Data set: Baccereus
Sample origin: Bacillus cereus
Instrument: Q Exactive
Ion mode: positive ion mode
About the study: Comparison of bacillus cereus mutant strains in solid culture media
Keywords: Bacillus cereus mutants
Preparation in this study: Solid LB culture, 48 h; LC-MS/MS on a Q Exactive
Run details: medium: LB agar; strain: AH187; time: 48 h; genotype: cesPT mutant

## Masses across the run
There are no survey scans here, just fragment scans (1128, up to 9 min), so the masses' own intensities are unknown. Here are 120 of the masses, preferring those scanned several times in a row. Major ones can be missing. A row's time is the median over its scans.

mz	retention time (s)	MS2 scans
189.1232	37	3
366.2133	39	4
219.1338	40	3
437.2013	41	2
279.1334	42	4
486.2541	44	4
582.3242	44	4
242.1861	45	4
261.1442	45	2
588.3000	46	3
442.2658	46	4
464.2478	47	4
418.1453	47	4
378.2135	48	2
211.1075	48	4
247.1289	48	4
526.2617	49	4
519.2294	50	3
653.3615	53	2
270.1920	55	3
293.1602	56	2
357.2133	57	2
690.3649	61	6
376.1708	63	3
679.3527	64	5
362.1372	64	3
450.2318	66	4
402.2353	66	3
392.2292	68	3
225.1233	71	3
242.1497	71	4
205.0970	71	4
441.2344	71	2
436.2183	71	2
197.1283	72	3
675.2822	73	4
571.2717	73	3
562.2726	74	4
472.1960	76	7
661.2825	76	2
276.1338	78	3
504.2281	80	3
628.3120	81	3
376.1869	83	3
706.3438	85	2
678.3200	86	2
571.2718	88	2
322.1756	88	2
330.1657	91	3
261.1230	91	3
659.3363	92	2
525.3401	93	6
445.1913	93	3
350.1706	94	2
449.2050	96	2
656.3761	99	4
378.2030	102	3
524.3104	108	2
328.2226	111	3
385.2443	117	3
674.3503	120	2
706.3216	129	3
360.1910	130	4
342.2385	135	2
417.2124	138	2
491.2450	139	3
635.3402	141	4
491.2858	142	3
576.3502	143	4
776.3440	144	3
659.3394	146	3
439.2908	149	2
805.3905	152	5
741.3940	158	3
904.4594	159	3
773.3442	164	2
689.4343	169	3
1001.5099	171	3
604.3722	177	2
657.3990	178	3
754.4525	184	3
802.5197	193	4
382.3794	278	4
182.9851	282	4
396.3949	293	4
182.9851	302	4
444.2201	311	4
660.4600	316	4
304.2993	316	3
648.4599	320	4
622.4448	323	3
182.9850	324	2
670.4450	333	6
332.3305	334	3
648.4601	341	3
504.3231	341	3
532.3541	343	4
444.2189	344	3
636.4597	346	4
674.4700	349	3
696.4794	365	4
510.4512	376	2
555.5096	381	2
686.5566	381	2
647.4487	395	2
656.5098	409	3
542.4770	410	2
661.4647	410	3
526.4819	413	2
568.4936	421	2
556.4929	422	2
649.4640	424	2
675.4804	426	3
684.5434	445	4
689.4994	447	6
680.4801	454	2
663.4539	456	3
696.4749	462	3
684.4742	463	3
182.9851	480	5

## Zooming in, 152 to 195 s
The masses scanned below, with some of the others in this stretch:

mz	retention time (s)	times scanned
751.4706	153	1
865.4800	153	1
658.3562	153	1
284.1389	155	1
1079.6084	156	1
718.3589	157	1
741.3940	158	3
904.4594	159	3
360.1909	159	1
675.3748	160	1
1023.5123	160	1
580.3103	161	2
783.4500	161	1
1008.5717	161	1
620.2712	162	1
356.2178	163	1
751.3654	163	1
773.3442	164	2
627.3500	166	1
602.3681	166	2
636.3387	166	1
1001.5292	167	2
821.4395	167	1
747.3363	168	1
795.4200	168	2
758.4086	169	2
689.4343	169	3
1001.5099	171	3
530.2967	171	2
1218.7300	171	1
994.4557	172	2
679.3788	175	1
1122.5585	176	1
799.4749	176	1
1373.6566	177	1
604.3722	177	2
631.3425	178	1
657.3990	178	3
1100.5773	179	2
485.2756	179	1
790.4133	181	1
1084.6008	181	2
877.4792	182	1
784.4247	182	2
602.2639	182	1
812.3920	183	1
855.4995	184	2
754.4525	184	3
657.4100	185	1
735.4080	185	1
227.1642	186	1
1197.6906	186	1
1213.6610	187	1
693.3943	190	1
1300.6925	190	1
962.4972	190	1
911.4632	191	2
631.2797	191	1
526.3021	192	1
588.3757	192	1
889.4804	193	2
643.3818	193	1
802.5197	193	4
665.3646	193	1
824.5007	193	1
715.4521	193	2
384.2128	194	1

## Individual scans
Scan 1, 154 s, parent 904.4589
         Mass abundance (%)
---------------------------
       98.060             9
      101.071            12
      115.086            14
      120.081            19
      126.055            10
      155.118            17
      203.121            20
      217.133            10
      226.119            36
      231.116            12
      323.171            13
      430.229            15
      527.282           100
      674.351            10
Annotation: C42H66N9O11S+; most likely C42H65N9O11S as [M+H]+. No structure assigned. (p = 0.75).
Fragment ions:
- 98.060 C5H8NO+
- 101.071 C4H9N2O+
- 115.086 C5H11N2O+
- 120.081 C8H10N+
- 126.055 C6H8NO2+
- 155.118 C8H15N2O+
- 203.121 C9H19N2OS+
- 217.133 C13H17N2O+
Possible structures for C42H65N9O11S [M+H]+ (probability):
- CSCCC(NC(=O)C(N)C(C)C)C(=O)NC(Cc1ccccc1)C(=O)N1CCCC1C(=O)N1CCCC1C(=O)NC(CCC(N)=O)C(=O)NC(CO)C(=O)NC(C(=O)O)C(C)C (in silico) 0.10
- CSCCC(N)C(=O)NC(C(=O)NC(Cc1ccccc1)C(=O)N1CCCC1C(=O)N1CCCC1C(=O)NC(CCC(N)=O)C(=O)NC(CO)C(=O)NC(C(=O)O)C(C)C)C(C)C (in silico) 0.03
- none of these 0.87

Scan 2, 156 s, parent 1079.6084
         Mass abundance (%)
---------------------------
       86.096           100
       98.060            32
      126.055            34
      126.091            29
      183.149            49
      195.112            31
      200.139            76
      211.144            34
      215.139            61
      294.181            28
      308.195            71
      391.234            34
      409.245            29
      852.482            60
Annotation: Tentatively CCC(C)C(NC(=O)C(N)CC(N)=O)C(=O)N1CCCC1C(=O)N1CCCC1C(=O)NC(CC(C)C)C(=O)NC(C(=O)NC(CCC(N)=O)C(=O)NC(C(=O)N1CCCC1C(=O)NC(C(=O)O)C(C)C)C(C)O)C(C)O or a related isomer (C49H82N12O15, [M+H]+). (p = 0.51).
Fragment ions:
- 86.096 C5H12N+
- 98.060 C5H8NO+
- 126.055 C6H8NO2+
- 126.091 C7H12NO+
- 183.149 C10H19N2O+
- 195.112 C10H15N2O2+
- 200.139 C9H18N3O2+
- 211.144 C11H19N2O2+
- 215.139 C10H19N2O3+
- 294.181 C15H24N3O3+
Possible structures for C49H82N12O15 [M+H]+ (probability):
- CCC(C)C(NC(=O)C(N)CC(N)=O)C(=O)N1CCCC1C(=O)N1CCCC1C(=O)NC(CC(C)C)C(=O)NC(C(=O)NC(CCC(N)=O)C(=O)NC(C(=O)N1CCCC1C(=O)NC(C(=O)O)C(C)C)C(C)O)C(C)O 0.29
- none of these 0.71

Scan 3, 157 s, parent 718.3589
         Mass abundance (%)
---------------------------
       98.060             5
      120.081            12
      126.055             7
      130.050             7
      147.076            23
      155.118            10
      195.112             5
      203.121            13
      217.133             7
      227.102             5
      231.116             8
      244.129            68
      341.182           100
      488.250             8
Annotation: Tentatively CSCCC(NC(=O)C(N)C(C)C)C(=O)NC(Cc1ccccc1)C(=O)N1CCCC1C(=O)N1CCCC1C(=O)NC(CCC(N)=O)C(=O)O or a related isomer (C34H51N7O8S, [M+H]+). (p = 0.56). Class: Polypeptides.
Fragment ions:
- 98.060 C5H8NO+
- 120.081 C8H10N+
- 126.055 C6H8NO2+
- 130.050 C5H8NO3+
- 147.076 C5H11N2O3+
- 155.118 C8H15N2O+
- 195.112 C10H15N2O2+
- 203.121 C9H19N2OS+
- 217.133 C13H17N2O+
- 227.102 C10H15N2O4+
- 341.182 C15H25N4O5+

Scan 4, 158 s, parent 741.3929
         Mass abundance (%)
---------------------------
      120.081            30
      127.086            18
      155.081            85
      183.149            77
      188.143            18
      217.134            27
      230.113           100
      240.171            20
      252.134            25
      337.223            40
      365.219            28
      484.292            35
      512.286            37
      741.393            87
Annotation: Best ion formula, uncertain: C36H53N8O9+. (p = 0.55).
Fragment ions:
- 120.081 C8H10N+
- 127.086 C6H11N2O+
- 155.081 C7H11N2O2+
- 183.149 C10H19N2O+
- 188.143 C13H18N+
- 217.134 C13H17N2O+
- 240.171 C12H22N3O2+
- 252.134 C12H18N3O3+
- 741.393 C36H53N8O9+ precursor
Possible structures for C36H52N8O9 [M+H]+ (probability):
- CCC(C)C(NC(=O)C1CCCN1C(=O)CNC(=O)C1CCCN1C(=O)C(N)Cc1ccccc1)C(=O)N1CCCC1C(=O)NC(CC(N)=O)C(=O)O 0.30
- none of these 0.70

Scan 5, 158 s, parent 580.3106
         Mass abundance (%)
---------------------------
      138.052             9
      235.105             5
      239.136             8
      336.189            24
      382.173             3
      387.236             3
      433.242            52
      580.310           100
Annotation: [M+Na]+ of C29H43N5O6; probably CC(C)C(N)C(=O)NC(C(=O)N1CCCC1C(=O)N1CCCC1C(=O)NC(Cc1ccccc1)C(=O)O)C(C)C or a near isomer. (p = 0.78). Class: Polypeptides.
Fragment ions:
- 138.052 C5H9NNaO2+
- 235.105 C10H16N2NaO3+
- 239.136 C10H20N2NaO3+
- 387.236 C19H32N4NaO3+
- 580.310 C29H43N5NaO6+ precursor

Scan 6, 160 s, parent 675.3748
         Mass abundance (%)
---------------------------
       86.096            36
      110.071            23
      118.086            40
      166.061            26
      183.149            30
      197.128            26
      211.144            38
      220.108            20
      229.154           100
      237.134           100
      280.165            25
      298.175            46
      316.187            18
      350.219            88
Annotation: Best ion formula, uncertain: C30H55N6O9S+. A better scan would help confirm this. (p = 0.79).
Fragment ions:
- 86.096 C5H12N+
- 110.071 C5H8N3+
- 118.086 C5H12NO2+
- 166.061 C7H8N3O2+
- 183.149 C10H19N2O+
- 197.128 C10H17N2O2+
- 211.144 C11H19N2O2+
- 220.108 C11H14N3O2+
- 229.154 C11H21N2O3+
- 237.134 C11H17N4O2+
- 280.165 C14H22N3O3+
- 298.175 C14H24N3O4+
- 316.187 C14H26N3O5+

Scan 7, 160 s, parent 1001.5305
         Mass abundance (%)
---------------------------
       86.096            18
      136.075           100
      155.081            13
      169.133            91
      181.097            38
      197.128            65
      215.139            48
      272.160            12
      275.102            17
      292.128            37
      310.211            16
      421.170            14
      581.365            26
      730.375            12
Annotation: [M+H]+ of C47H72N10O14; probably CC(C)CC(NC(=O)C(NC(=O)C1CCCN1C(=O)C(CCC(=O)O)NC(=O)C(CCC(N)=O)NC(=O)C(N)Cc1ccc(O)cc1)C(C)C)C(=O)NCC(=O)N1CCCC1C(=O)NC(C(=O)O)C(C)C or a near isomer. (p = 0.71). Class: Carboxylic acids and derivatives.
Fragment ions:
- 86.096 C5H12N+
- 136.075 C8H10NO+
- 155.081 C7H11N2O2+
- 169.133 C9H17N2O+
- 181.097 C9H13N2O2+
- 197.128 C10H17N2O2+
- 215.139 C10H19N2O3+
- 292.128 C14H18N3O4+
- 310.211 C16H28N3O3+

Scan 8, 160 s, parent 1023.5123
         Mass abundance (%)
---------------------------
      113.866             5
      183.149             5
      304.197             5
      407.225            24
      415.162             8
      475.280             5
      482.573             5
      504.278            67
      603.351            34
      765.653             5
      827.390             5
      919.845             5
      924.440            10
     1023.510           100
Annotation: Tentatively CC(C)CC(NC(=O)C(NC(=O)C1CCCN1C(=O)C(CCC(=O)O)NC(=O)C(CCC(N)=O)NC(=O)C(N)Cc1ccc(O)cc1)C(C)C)C(=O)NCC(=O)N1CCCC1C(=O)NC(C(=O)O)C(C)C or a related isomer (C47H72N10O14, [M+Na]+). (p = 0.69). Class: Carboxylic acids and derivatives. This ion alone may not settle the call.
Fragment ions:
- 183.149 C10H19N2O+
- 924.440 C42H63N9NaO13+
- 1023.510 C47H72N10NaO14+ precursor

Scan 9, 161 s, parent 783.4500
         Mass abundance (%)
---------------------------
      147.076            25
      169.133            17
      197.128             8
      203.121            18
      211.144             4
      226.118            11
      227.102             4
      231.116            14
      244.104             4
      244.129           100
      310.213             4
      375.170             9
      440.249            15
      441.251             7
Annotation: Fragments with one fitting formula: 169.133 C9H17N2O+, 147.076 C5H11N2O3+. No formula scored well. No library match.

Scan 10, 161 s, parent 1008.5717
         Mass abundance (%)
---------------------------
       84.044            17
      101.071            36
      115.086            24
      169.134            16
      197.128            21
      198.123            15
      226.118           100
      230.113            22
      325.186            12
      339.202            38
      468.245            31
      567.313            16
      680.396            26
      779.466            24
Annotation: Tentatively CCC(C)C(NC(=O)C(CCC(=O)O)NC(=O)C(CC(C)C)NC(=O)C(CCC(N)=O)NC(=O)C1CCCN1C(=O)C(N)C(C)C)C(=O)NC(C(=O)N1CCCC1C(=O)NC(CC(N)=O)C(=O)O)C(C)C or a related isomer (C46H77N11O14, [M+H]+). (p = 0.52).
Fragment ions:
- 84.044 C4H6NO+
- 101.071 C4H9N2O+
- 115.086 C5H11N2O+
- 169.134 C9H17N2O+
- 197.128 C10H17N2O2+
- 198.123 C9H16N3O2+
- 226.118 C10H16N3O3+
- 230.113 C9H16N3O4+
Possible structures for C46H77N11O14 [M+H]+ (probability):
- CCC(C)C(NC(=O)C(CCC(=O)O)NC(=O)C(CC(C)C)NC(=O)C(CCC(N)=O)NC(=O)C1CCCN1C(=O)C(N)C(C)C)C(=O)NC(C(=O)N1CCCC1C(=O)NC(CC(N)=O)C(=O)O)C(C)C 0.24
- none of these 0.76

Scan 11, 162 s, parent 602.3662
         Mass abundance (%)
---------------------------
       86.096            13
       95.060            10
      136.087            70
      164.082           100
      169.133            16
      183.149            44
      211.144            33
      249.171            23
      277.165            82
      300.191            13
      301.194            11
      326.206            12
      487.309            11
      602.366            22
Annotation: Fragments with one fitting formula: 95.060 C5H7N2+, 86.096 C5H12N+. No formula scored well. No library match.

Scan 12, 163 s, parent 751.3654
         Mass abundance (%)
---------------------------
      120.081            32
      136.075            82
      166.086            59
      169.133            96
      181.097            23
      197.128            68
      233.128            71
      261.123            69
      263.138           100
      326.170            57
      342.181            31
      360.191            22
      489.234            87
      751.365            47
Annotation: [M+H]+ of C38H50N6O10; probably CC(C)C(NC(=O)C1CCCN1C(=O)C(N)Cc1ccc(O)cc1)C(=O)NC(CCC(=O)O)C(=O)N1CCCC1C(=O)NC(Cc1ccccc1)C(=O)O or a near isomer. (p = 0.79).
Fragment ions:
- 120.081 C8H10N+
- 136.075 C8H10NO+
- 166.086 C9H12NO2+
- 169.133 C9H17N2O+
- 181.097 C9H13N2O2+
- 197.128 C10H17N2O2+
- 233.128 C13H17N2O2+
- 261.123 C14H17N2O3+
- 263.138 C14H19N2O3+
- 326.170 C15H24N3O5+
- 342.181 C19H24N3O3+
- 360.191 C19H26N3O4+
- 489.234 C24H33N4O7+
- 751.365 C38H51N6O10+ precursor

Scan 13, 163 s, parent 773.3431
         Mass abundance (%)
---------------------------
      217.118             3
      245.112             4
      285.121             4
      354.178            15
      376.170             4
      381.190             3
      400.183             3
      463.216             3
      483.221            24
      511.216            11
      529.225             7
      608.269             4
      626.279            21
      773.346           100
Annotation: Tentatively CC(C)C(NC(=O)C1CCCN1C(=O)C(N)Cc1ccc(O)cc1)C(=O)NC(CCC(=O)O)C(=O)N1CCCC1C(=O)NC(Cc1ccccc1)C(=O)O or a related isomer (C38H50N6O10, [M+Na]+). (p = 0.53).
Fragment ions:
- 285.121 C14H18N2NaO3+
- 773.346 C38H50N6NaO10+ precursor

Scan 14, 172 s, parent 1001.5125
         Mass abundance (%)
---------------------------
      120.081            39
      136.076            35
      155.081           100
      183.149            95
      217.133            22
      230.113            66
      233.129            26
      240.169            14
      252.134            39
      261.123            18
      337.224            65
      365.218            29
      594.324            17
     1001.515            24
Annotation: Tentatively CCC(C)C(NC(=O)C1CCCN1C(=O)CNC(=O)C1CCCN1C(=O)C(Cc1ccccc1)NC(=O)C1CCCN1C(=O)C(N)Cc1ccc(O)cc1)C(=O)N1CCCC1C(=O)NC(CC(N)=O)C(=O)O or a related isomer (C50H68N10O12, [M+H]+). (p = 0.52).
Fragment ions:
- 120.081 C8H10N+
- 136.076 C8H10NO+
- 155.081 C7H11N2O2+
- 183.149 C10H19N2O+
- 217.133 C13H17N2O+
- 233.129 C13H17N2O2+
- 240.169 C10H20N6O+•
- 252.134 C12H18N3O3+
- 261.123 C14H17N2O3+
- 337.224 C17H29N4O3+
- 1001.515 C50H69N10O12+ precursor
Possible structures for C50H68N10O12 [M+H]+ (probability):
- CCC(C)C(NC(=O)C1CCCN1C(=O)CNC(=O)C1CCCN1C(=O)C(Cc1ccccc1)NC(=O)C1CCCN1C(=O)C(N)Cc1ccc(O)cc1)C(=O)N1CCCC1C(=O)NC(CC(N)=O)C(=O)O 0.39
- none of these 0.61

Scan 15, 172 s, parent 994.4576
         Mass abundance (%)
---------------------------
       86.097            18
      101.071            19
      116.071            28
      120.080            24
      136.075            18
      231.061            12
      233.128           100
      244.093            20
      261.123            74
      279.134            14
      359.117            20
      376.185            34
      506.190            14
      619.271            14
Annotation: Fragments with one fitting formula: 120.080 C8H10N+, 116.071 C5H10NO2+, 101.071 C4H9N2O+, 86.097 C5H12N+. No formula scored well. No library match.

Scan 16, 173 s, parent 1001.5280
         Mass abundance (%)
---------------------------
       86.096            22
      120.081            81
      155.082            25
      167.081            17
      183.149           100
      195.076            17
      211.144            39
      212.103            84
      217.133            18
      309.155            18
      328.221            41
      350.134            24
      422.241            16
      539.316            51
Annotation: Best ion formula, uncertain: C47H73N10O14+. The call may need more than this one scan. (p = 0.56).
Fragment ions:
- 86.096 C5H12N+
- 120.081 C8H10N+
- 155.082 C7H11N2O2+
- 167.081 C8H11N2O2+
- 183.149 C10H19N2O+
- 195.076 C9H11N2O3+
- 211.144 C11H19N2O2+
- 212.103 C9H14N3O3+
- 217.133 C13H17N2O+
Possible structures for C47H72N10O14 [M+H]+ (probability):
- CC(C)CC(NC(=O)C(NC(=O)C1CCCN1C(=O)C(CCC(=O)O)NC(=O)C(CCC(N)=O)NC(=O)C(N)Cc1ccc(O)cc1)C(C)C)C(=O)NCC(=O)N1CCCC1C(=O)NC(C(=O)O)C(C)C 0.23
- none of these 0.77

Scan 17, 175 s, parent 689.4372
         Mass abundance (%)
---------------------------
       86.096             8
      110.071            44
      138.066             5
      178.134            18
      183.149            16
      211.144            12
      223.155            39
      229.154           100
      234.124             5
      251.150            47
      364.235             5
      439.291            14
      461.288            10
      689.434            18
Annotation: Tentatively CC(C)CC(NC(=O)C1CCCN1C(=O)C(CC(C)C)NC(=O)C1CCCN1C(=O)C(CC(C)C)NC(=O)C(N)Cc1cnc[nH]1)C(=O)O or a related isomer (C34H56N8O7, [M+H]+). (p = 0.51).
Fragment ions:
- 86.096 C5H12N+
- 110.071 C5H8N3+
- 138.066 C6H8N3O+
- 178.134 C10H16N3+
- 183.149 C10H19N2O+
- 211.144 C11H19N2O2+
- 223.155 C11H19N4O+
- 229.154 C11H21N2O3+
- 234.124 C12H16N3O2+
- 689.434 C34H57N8O7+ precursor
Possible structures for C34H56N8O7 [M+H]+ (probability):
- CC(C)CC(NC(=O)C1CCCN1C(=O)C(CC(C)C)NC(=O)C1CCCN1C(=O)C(CC(C)C)NC(=O)C(N)Cc1cnc[nH]1)C(=O)O 0.31
- CC(C)CC(N)C(=O)NC(Cc1cnc[nH]1)C(=O)NC(CC(C)C)C(=O)N1CCCC1C(=O)NC(CC(C)C)C(=O)N1CCCC1C(=O)O 0.04
- none of these 0.65

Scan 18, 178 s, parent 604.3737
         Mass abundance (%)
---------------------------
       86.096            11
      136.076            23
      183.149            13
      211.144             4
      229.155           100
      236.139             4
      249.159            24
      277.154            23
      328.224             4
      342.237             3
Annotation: C31H50N5O7+; most likely C31H49N5O7 as [M+H]+. No structure assigned. (p = 0.80).
Fragment ions:
- 86.096 C5H12N+
- 136.076 C8H10NO+
- 183.149 C10H19N2O+
- 229.155 C11H21N2O3+
- 249.159 C14H21N2O2+
- 277.154 C15H21N2O3+

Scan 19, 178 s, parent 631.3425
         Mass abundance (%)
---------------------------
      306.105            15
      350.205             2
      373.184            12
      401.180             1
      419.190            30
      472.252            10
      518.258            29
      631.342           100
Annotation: C29H48N6NaO8+; most likely C29H48N6O8 as [M+Na]+. No structure assigned. (p = 0.82).
Fragment ions:
- 472.252 C22H35N5NaO5+
- 631.342 C29H48N6NaO8+ precursor

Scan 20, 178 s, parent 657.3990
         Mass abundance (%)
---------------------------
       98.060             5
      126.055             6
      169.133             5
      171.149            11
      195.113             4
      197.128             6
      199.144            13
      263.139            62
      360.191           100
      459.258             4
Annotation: [M+H]+ of C34H52N6O7; probably CC(C)C(N)C(=O)NC(C(=O)NC(C(=O)N1CCCC1C(=O)N1CCCC1C(=O)NC(Cc1ccccc1)C(=O)O)C(C)C)C(C)C or a near isomer. (p = 0.72). Class: Polypeptides.
Fragment ions:
- 98.060 C5H8NO+
- 126.055 C6H8NO2+
- 169.133 C9H17N2O+
- 171.149 C9H19N2O+
- 195.113 C10H15N2O2+
- 197.128 C10H17N2O2+
- 199.144 C10H19N2O2+
- 263.139 C14H19N2O3+
- 360.191 C19H26N3O4+

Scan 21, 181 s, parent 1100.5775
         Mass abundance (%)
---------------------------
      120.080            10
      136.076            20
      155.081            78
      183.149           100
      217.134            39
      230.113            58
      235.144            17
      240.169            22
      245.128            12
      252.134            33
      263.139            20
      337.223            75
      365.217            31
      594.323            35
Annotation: Tentatively CCC(C)C(NC(=O)C1CCCN1C(=O)CNC(=O)C1CCCN1C(=O)C(Cc1ccccc1)NC(=O)C1CCCN1C(=O)C(Cc1ccc(O)cc1)NC(=O)C(N)C(C)C)C(=O)N1CCCC1C(=O)NC(CC(N)=O)C(=O)O or a related isomer (C55H77N11O13, [M+H]+). (p = 0.51).
Fragment ions:
- 120.080 C8H10N+
- 136.076 C8H10NO+
- 155.081 C7H11N2O2+
- 183.149 C10H19N2O+
- 217.134 C13H17N2O+
- 235.144 C13H19N2O2+
- 240.169 C12H22N3O2+
- 245.128 C14H17N2O2+
- 252.134 C12H18N3O3+
- 263.139 C14H19N2O3+
Possible structures for C55H77N11O13 [M+H]+ (probability):
- CCC(C)C(NC(=O)C1CCCN1C(=O)CNC(=O)C1CCCN1C(=O)C(Cc1ccccc1)NC(=O)C1CCCN1C(=O)C(Cc1ccc(O)cc1)NC(=O)C(N)C(C)C)C(=O)N1CCCC1C(=O)NC(CC(N)=O)C(=O)O 0.20
- none of these 0.80

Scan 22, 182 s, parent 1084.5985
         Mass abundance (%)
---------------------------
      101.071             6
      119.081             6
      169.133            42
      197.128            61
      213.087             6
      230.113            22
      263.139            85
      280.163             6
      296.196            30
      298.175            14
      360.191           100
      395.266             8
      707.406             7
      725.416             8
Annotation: Tentatively CC(C)C(NC(=O)C(NC(=O)C1CCCN1C(=O)C(NC(=O)C(CCC(N)=O)NC(=O)C(N)C(C)O)C(C)O)C(C)C)C(=O)NC(C(=O)N1CCCC1C(=O)N1CCCC1C(=O)NC(Cc1ccccc1)C(=O)O)C(C)C or a related isomer (C52H81N11O14, [M+H]+). (p = 0.51). Class: Carboxylic acids and derivatives.
Fragment ions:
- 101.071 C4H9N2O+
- 119.081 C4H11N2O2+
- 169.133 C9H17N2O+
- 197.128 C10H17N2O2+
- 230.113 C9H16N3O4+
- 263.139 C14H19N2O3+
- 280.163 C10H18N9O+
- 296.196 C15H26N3O3+
- 298.175 C14H24N3O4+
Possible structures for C52H81N11O14 [M+H]+ (probability):
- CC(C)C(NC(=O)C(NC(=O)C1CCCN1C(=O)C(NC(=O)C(CCC(N)=O)NC(=O)C(N)C(C)O)C(C)O)C(C)C)C(=O)NC(C(=O)N1CCCC1C(=O)N1CCCC1C(=O)NC(Cc1ccccc1)C(=O)O)C(C)C 0.35
- none of these 0.65

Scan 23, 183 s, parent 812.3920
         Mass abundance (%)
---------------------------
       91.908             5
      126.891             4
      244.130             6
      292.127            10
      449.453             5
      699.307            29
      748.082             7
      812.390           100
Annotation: Tentatively CCC(C)C(NC(=O)C1CCCN1C(=O)CNC(=O)C1CCCN1C(=O)C(Cc1ccccc1)NC(=O)C1CCCN1C(=O)C(N)Cc1ccc(O)cc1)C(=O)O or a related isomer (C41H55N7O9, [M+Na]+). This ion alone may not settle the call. (p = 0.61).
Fragment ions:
- 699.307 C35H44N6NaO8+
- 812.390 C41H55N7NaO9+ precursor

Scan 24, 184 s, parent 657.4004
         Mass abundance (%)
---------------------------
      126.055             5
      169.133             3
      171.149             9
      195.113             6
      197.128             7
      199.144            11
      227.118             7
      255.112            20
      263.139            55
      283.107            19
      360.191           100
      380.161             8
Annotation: Tentatively CC(C)C(N)C(=O)NC(C(=O)NC(C(=O)N1CCCC1C(=O)N1CCCC1C(=O)NC(Cc1ccccc1)C(=O)O)C(C)C)C(C)C or a related isomer (C34H52N6O7, [M+H]+). A better scan would help confirm this. (p = 0.54).
Fragment ions:
- 126.055 C6H8NO2+
- 171.149 C9H19N2O+
- 195.113 C10H15N2O2+
- 197.128 C10H17N2O2+
- 199.144 C10H19N2O2+
- 227.118 C14H15N2O+
- 255.112 C15H15N2O2+
- 263.139 C14H19N2O3+
- 283.107 C16H15N2O3+
- 360.191 C19H26N3O4+

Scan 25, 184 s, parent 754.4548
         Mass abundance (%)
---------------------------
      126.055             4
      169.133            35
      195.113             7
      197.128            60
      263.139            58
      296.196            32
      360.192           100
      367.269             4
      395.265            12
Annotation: Best ion formula, uncertain: C39H60N7O8+. (p = 0.69).
Fragment ions:
- 169.133 C9H17N2O+
- 195.113 C10H15N2O2+
- 197.128 C10H17N2O2+
- 263.139 C14H19N2O3+
- 296.196 C15H26N3O3+
Possible structures for C39H59N7O8 [M+H]+ (probability):
- CC(C)C(NC(=O)C1CCCN1)C(=O)NC(C(=O)NC(C(=O)N1CCCC1C(=O)N1CCCC1C(=O)NC(Cc1ccccc1)C(=O)O)C(C)C)C(C)C (in silico) 0.07
- CC(C)C(N)C(=O)N1CCCC1C(=O)NC(C(=O)NC(C(=O)N1CCCC1C(=O)N1CCCC1C(=O)NC(Cc1ccccc1)C(=O)O)C(C)C)C(C)C (in silico) 0.03
- none of these 0.90

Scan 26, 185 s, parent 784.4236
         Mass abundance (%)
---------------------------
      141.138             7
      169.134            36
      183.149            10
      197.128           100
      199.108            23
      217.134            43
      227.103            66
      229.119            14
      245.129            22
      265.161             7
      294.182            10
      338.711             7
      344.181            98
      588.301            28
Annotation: Best ion formula, uncertain: C39H58N7O10+. (p = 0.81).
Fragment ions:
- 141.138 C8H17N2+
- 169.134 C9H17N2O+
- 183.149 C10H19N2O+
- 197.128 C10H17N2O2+
- 199.108 C9H15N2O3+
- 217.134 C13H17N2O+
- 245.129 C14H17N2O2+
- 265.161 C8H21N6O4+
- 294.182 C15H24N3O3+

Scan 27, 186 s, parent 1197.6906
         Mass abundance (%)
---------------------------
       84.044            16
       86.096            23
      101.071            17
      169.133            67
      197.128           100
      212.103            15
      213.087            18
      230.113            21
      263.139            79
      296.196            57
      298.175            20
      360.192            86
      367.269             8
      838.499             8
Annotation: Fragments with one fitting formula: 169.133 C9H17N2O+, 101.071 C4H9N2O+, 86.096 C5H12N+, 84.044 C4H6NO+. No formula scored well. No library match.

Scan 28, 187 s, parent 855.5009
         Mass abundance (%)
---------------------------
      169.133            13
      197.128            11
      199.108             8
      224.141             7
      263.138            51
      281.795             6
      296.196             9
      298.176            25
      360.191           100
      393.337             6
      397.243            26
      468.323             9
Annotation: Tentatively CC(C)C(NC(=O)C(NC(=O)C1CCCN1C(=O)C(N)C(C)O)C(C)C)C(=O)NC(C(=O)N1CCCC1C(=O)N1CCCC1C(=O)NC(Cc1ccccc1)C(=O)O)C(C)C or a related isomer (C43H66N8O10, [M+H]+). (p = 0.61). Class: Polypeptides.
Fragment ions:
- 169.133 C9H17N2O+
- 197.128 C10H17N2O2+
- 199.108 C9H15N2O3+
- 263.138 C14H19N2O3+
- 296.196 C15H26N3O3+
- 393.337 C25H45O3+

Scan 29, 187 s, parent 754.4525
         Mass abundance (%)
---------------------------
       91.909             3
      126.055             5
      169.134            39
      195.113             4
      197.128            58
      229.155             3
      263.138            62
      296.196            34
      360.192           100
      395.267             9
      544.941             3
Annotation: C39H60N7O8+; most likely C39H59N7O8 as [M+H]+. No structure assigned. (p = 0.87).
Fragment ions:
- 126.055 C6H8NO2+
- 169.134 C9H17N2O+
- 197.128 C10H17N2O2+
- 263.138 C14H19N2O3+
- 296.196 C15H26N3O3+
Possible structures for C39H59N7O8 [M+H]+ (probability):
- CC(C)C(N)C(=O)N1CCCC1C(=O)NC(C(=O)NC(C(=O)N1CCCC1C(=O)N1CCCC1C(=O)NC(Cc1ccccc1)C(=O)O)C(C)C)C(C)C (in silico) 0.12
- none of these 0.88

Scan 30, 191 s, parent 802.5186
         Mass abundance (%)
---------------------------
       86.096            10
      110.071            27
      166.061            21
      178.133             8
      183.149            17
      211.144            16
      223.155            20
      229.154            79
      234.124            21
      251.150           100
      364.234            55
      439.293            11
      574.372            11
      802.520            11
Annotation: Tentatively CC(C)CC(N)C(=O)NC(Cc1cnc[nH]1)C(=O)NC(CC(C)C)C(=O)N1CCCC1C(=O)NC(CC(C)C)C(=O)N1CCCC1C(=O)NC(CC(C)C)C(=O)O or a related isomer (C40H67N9O8, [M+H]+). (p = 0.58).
Fragment ions:
- 86.096 C5H12N+
- 110.071 C5H8N3+
- 166.061 C7H8N3O2+
- 178.133 C10H16N3+
- 183.149 C10H19N2O+
- 211.144 C11H19N2O2+
- 223.155 C11H19N4O+
- 229.154 C11H21N2O3+
- 234.124 C12H16N3O2+
- 802.520 C40H68N9O8+ precursor

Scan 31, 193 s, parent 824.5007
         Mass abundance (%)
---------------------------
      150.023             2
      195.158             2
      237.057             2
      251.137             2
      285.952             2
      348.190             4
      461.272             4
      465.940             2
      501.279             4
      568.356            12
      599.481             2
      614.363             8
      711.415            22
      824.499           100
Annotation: Elutes with scan 30, and together they fit one molecule, C40H67N9O8, as [M+H]+ there and [M+Na]+ here. Tentatively CC(C)CC(N)C(=O)NC(Cc1cnc[nH]1)C(=O)NC(CC(C)C)C(=O)N1CCCC1C(=O)NC(CC(C)C)C(=O)N1CCCC1C(=O)NC(CC(C)C)C(=O)O or a related isomer (C40H67N9O8, [M+Na]+). This ion alone may not settle the call. (p = 0.53).
Fragment ions:
- 195.158 C8H20N4Na+
- 824.499 C40H67N9NaO8+ precursor

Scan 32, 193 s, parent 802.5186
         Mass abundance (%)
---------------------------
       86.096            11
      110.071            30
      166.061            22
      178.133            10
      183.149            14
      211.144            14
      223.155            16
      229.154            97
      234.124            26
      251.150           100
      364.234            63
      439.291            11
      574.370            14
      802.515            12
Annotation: Tentatively CC(C)CC(N)C(=O)NC(Cc1cnc[nH]1)C(=O)NC(CC(C)C)C(=O)N1CCCC1C(=O)NC(CC(C)C)C(=O)N1CCCC1C(=O)NC(CC(C)C)C(=O)O or a related isomer (C40H67N9O8, [M+H]+). (p = 0.58). Class: Polypeptides.
Fragment ions:
- 86.096 C5H12N+
- 110.071 C5H8N3+
- 166.061 C7H8N3O2+
- 178.133 C10H16N3+
- 183.149 C10H19N2O+
- 211.144 C11H19N2O2+
- 223.155 C11H19N4O+
- 229.154 C11H21N2O3+
- 234.124 C12H16N3O2+
- 802.515 C40H68N9O8+ precursor

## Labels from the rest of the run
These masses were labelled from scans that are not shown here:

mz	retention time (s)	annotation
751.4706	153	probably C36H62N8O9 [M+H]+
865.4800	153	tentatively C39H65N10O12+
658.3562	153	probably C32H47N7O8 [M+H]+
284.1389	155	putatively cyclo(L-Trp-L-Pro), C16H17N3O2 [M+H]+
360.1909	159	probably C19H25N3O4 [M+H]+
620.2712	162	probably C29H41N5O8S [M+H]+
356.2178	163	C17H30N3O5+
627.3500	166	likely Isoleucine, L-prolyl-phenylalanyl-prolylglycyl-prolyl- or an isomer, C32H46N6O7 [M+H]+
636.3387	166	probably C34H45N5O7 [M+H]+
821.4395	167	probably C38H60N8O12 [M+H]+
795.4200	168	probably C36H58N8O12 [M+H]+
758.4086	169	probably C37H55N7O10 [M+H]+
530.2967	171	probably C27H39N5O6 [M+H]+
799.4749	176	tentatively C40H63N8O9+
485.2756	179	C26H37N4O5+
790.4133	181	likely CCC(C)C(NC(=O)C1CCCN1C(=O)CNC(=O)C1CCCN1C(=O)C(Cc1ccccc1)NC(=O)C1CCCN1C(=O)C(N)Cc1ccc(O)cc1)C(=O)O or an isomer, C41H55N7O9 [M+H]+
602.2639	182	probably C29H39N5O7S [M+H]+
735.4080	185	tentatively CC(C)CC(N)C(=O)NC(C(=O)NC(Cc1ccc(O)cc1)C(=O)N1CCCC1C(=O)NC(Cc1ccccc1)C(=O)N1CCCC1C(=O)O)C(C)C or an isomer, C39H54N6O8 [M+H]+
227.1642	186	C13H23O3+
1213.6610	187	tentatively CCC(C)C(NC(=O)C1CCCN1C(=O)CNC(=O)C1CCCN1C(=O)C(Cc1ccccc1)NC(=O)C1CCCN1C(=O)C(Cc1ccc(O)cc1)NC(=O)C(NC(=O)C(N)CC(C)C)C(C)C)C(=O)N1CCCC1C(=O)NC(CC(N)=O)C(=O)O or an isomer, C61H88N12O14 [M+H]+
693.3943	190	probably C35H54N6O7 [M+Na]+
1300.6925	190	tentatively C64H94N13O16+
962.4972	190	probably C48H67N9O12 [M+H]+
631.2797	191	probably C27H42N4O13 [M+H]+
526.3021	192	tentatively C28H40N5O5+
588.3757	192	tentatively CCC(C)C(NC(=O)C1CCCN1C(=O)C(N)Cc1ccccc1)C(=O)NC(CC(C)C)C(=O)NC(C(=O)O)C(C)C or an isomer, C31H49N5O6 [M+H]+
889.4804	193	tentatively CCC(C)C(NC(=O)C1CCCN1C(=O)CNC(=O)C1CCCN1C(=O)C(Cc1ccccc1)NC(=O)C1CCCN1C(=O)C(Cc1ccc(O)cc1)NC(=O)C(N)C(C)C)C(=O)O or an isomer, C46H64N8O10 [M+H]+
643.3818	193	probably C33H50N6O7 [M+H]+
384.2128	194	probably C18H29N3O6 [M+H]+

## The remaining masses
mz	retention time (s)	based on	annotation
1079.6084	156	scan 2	tentatively CCC(C)C(NC(=O)C(N)CC(N)=O)C(=O)N1CCCC1C(=O)N1CCCC1C(=O)NC(CC(C)C)C(=O)NC(C(=O)NC(CCC(N)=O)C(=O)NC(C(=O)N1CCCC1C(=O)NC(C(=O)O)C(C)C)C(C)O)C(C)O or an isomer, C49H82N12O15 [M+H]+
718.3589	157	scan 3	tentatively CSCCC(NC(=O)C(N)C(C)C)C(=O)NC(Cc1ccccc1)C(=O)N1CCCC1C(=O)N1CCCC1C(=O)NC(CCC(N)=O)C(=O)O or an isomer, C34H51N7O8S [M+H]+
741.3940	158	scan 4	tentatively C36H53N8O9+
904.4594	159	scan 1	probably C42H65N9O11S [M+H]+
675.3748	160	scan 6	tentatively C30H55N6O9S+
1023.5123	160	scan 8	tentatively CC(C)CC(NC(=O)C(NC(=O)C1CCCN1C(=O)C(CCC(=O)O)NC(=O)C(CCC(N)=O)NC(=O)C(N)Cc1ccc(O)cc1)C(C)C)C(=O)NCC(=O)N1CCCC1C(=O)NC(C(=O)O)C(C)C or an isomer, C47H72N10O14 [M+Na]+
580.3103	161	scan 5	likely CC(C)C(N)C(=O)NC(C(=O)N1CCCC1C(=O)N1CCCC1C(=O)NC(Cc1ccccc1)C(=O)O)C(C)C or an isomer, C29H43N5O6 [M+Na]+
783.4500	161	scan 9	unlabelled
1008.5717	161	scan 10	tentatively CCC(C)C(NC(=O)C(CCC(=O)O)NC(=O)C(CC(C)C)NC(=O)C(CCC(N)=O)NC(=O)C1CCCN1C(=O)C(N)C(C)C)C(=O)NC(C(=O)N1CCCC1C(=O)NC(CC(N)=O)C(=O)O)C(C)C or an isomer, C46H77N11O14 [M+H]+
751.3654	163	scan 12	likely CC(C)C(NC(=O)C1CCCN1C(=O)C(N)Cc1ccc(O)cc1)C(=O)NC(CCC(=O)O)C(=O)N1CCCC1C(=O)NC(Cc1ccccc1)C(=O)O or an isomer, C38H50N6O10 [M+H]+
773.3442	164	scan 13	tentatively CC(C)C(NC(=O)C1CCCN1C(=O)C(N)Cc1ccc(O)cc1)C(=O)NC(CCC(=O)O)C(=O)N1CCCC1C(=O)NC(Cc1ccccc1)C(=O)O or an isomer, C38H50N6O10 [M+Na]+
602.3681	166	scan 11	unlabelled
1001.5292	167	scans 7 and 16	likely CC(C)CC(NC(=O)C(NC(=O)C1CCCN1C(=O)C(CCC(=O)O)NC(=O)C(CCC(N)=O)NC(=O)C(N)Cc1ccc(O)cc1)C(C)C)C(=O)NCC(=O)N1CCCC1C(=O)NC(C(=O)O)C(C)C or an isomer, C47H72N10O14 [M+H]+
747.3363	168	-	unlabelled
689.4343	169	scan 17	tentatively CC(C)CC(NC(=O)C1CCCN1C(=O)C(CC(C)C)NC(=O)C1CCCN1C(=O)C(CC(C)C)NC(=O)C(N)Cc1cnc[nH]1)C(=O)O or an isomer, C34H56N8O7 [M+H]+
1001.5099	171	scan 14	tentatively CCC(C)C(NC(=O)C1CCCN1C(=O)CNC(=O)C1CCCN1C(=O)C(Cc1ccccc1)NC(=O)C1CCCN1C(=O)C(N)Cc1ccc(O)cc1)C(=O)N1CCCC1C(=O)NC(CC(N)=O)C(=O)O or an isomer, C50H68N10O12 [M+H]+
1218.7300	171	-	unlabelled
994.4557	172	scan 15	unlabelled
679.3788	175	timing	probably [M+Na]+ of the molecule that gives 657.3990 (C34H52N6O7)
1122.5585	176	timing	probably [M+Na]+ of the molecule that gives 1100.5773 (C55H77N11O13)
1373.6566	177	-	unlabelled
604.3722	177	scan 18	probably C31H49N5O7 [M+H]+
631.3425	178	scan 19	probably C29H48N6O8 [M+Na]+
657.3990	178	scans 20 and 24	likely CC(C)C(N)C(=O)NC(C(=O)NC(C(=O)N1CCCC1C(=O)N1CCCC1C(=O)NC(Cc1ccccc1)C(=O)O)C(C)C)C(C)C or an isomer, C34H52N6O7 [M+H]+
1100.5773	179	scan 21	tentatively CCC(C)C(NC(=O)C1CCCN1C(=O)CNC(=O)C1CCCN1C(=O)C(Cc1ccccc1)NC(=O)C1CCCN1C(=O)C(Cc1ccc(O)cc1)NC(=O)C(N)C(C)C)C(=O)N1CCCC1C(=O)NC(CC(N)=O)C(=O)O or an isomer, C55H77N11O13 [M+H]+
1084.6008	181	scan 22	tentatively CC(C)C(NC(=O)C(NC(=O)C1CCCN1C(=O)C(NC(=O)C(CCC(N)=O)NC(=O)C(N)C(C)O)C(C)O)C(C)C)C(=O)NC(C(=O)N1CCCC1C(=O)N1CCCC1C(=O)NC(Cc1ccccc1)C(=O)O)C(C)C or an isomer, C52H81N11O14 [M+H]+
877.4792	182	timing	probably [M+Na]+ of the molecule that gives 855.4995 (C43H66N8O10)
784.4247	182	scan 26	tentatively C39H58N7O10+
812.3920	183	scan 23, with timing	probably [M+Na]+ of the molecule that gives 790.4133 (C41H55N7O9)
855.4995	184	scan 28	tentatively CC(C)C(NC(=O)C(NC(=O)C1CCCN1C(=O)C(N)C(C)O)C(C)C)C(=O)NC(C(=O)N1CCCC1C(=O)N1CCCC1C(=O)NC(Cc1ccccc1)C(=O)O)C(C)C or an isomer, C43H66N8O10 [M+H]+
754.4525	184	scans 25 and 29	probably C39H59N7O8 [M+H]+
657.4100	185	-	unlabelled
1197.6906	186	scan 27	unlabelled
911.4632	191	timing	probably [M+Na]+ of the molecule that gives 889.4804 (C46H64N8O10)
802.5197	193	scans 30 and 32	tentatively CC(C)CC(N)C(=O)NC(Cc1cnc[nH]1)C(=O)NC(CC(C)C)C(=O)N1CCCC1C(=O)NC(CC(C)C)C(=O)N1CCCC1C(=O)NC(CC(C)C)C(=O)O or an isomer, C40H67N9O8 [M+H]+
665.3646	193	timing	probably [M+Na]+ of the molecule that gives 643.3818 (C33H50N6O7)
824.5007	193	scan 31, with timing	probably [M+Na]+ of the molecule that gives 802.5197 (C40H67N9O8)
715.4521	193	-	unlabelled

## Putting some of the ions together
- At 178 s, 2 masses probably come from one molecule, likely CC(C)C(N)C(=O)NC(C(=O)NC(C(=O)N1CCCC1C(=O)N1CCCC1C(=O)NC(Cc1ccccc1)C(=O)O)C(C)C)C(C)C or an isomer (C34H52N6O7): 657.3990 [M+H]+ and 679.3788 [M+Na]+.
- At 179 s, 2 masses probably come from one molecule, tentatively CCC(C)C(NC(=O)C1CCCN1C(=O)CNC(=O)C1CCCN1C(=O)C(Cc1ccccc1)NC(=O)C1CCCN1C(=O)C(Cc1ccc(O)cc1)NC(=O)C(N)C(C)C)C(=O)N1CCCC1C(=O)NC(CC(N)=O)C(=O)O or an isomer (C55H77N11O13): 1100.5773 [M+H]+ and 1122.5585 [M+Na]+.
- At 181 s, 2 masses probably come from one molecule, likely CCC(C)C(NC(=O)C1CCCN1C(=O)CNC(=O)C1CCCN1C(=O)C(Cc1ccccc1)NC(=O)C1CCCN1C(=O)C(N)Cc1ccc(O)cc1)C(=O)O or an isomer (C41H55N7O9): 790.4133 [M+H]+ and 812.3920 [M+Na]+.
- At 184 s, 2 masses probably come from one molecule, tentatively CC(C)C(NC(=O)C(NC(=O)C1CCCN1C(=O)C(N)C(C)O)C(C)C)C(=O)NC(C(=O)N1CCCC1C(=O)N1CCCC1C(=O)NC(Cc1ccccc1)C(=O)O)C(C)C or an isomer (C43H66N8O10): 855.4995 [M+H]+ and 877.4792 [M+Na]+.
- At 193 s, 2 masses probably come from one molecule, tentatively CCC(C)C(NC(=O)C1CCCN1C(=O)CNC(=O)C1CCCN1C(=O)C(Cc1ccccc1)NC(=O)C1CCCN1C(=O)C(Cc1ccc(O)cc1)NC(=O)C(N)C(C)C)C(=O)O or an isomer (C46H64N8O10): 889.4804 [M+H]+ and 911.4632 [M+Na]+.
- At 193 s, 2 masses probably come from one molecule, C33H50N6O7: 643.3818 [M+H]+ and 665.3646 [M+Na]+.
- At 193 s, 2 masses probably come from one molecule, tentatively CC(C)CC(N)C(=O)NC(Cc1cnc[nH]1)C(=O)NC(CC(C)C)C(=O)N1CCCC1C(=O)NC(CC(C)C)C(=O)N1CCCC1C(=O)NC(CC(C)C)C(=O)O or an isomer (C40H67N9O8): 802.5197 [M+H]+ and 824.5007 [M+Na]+.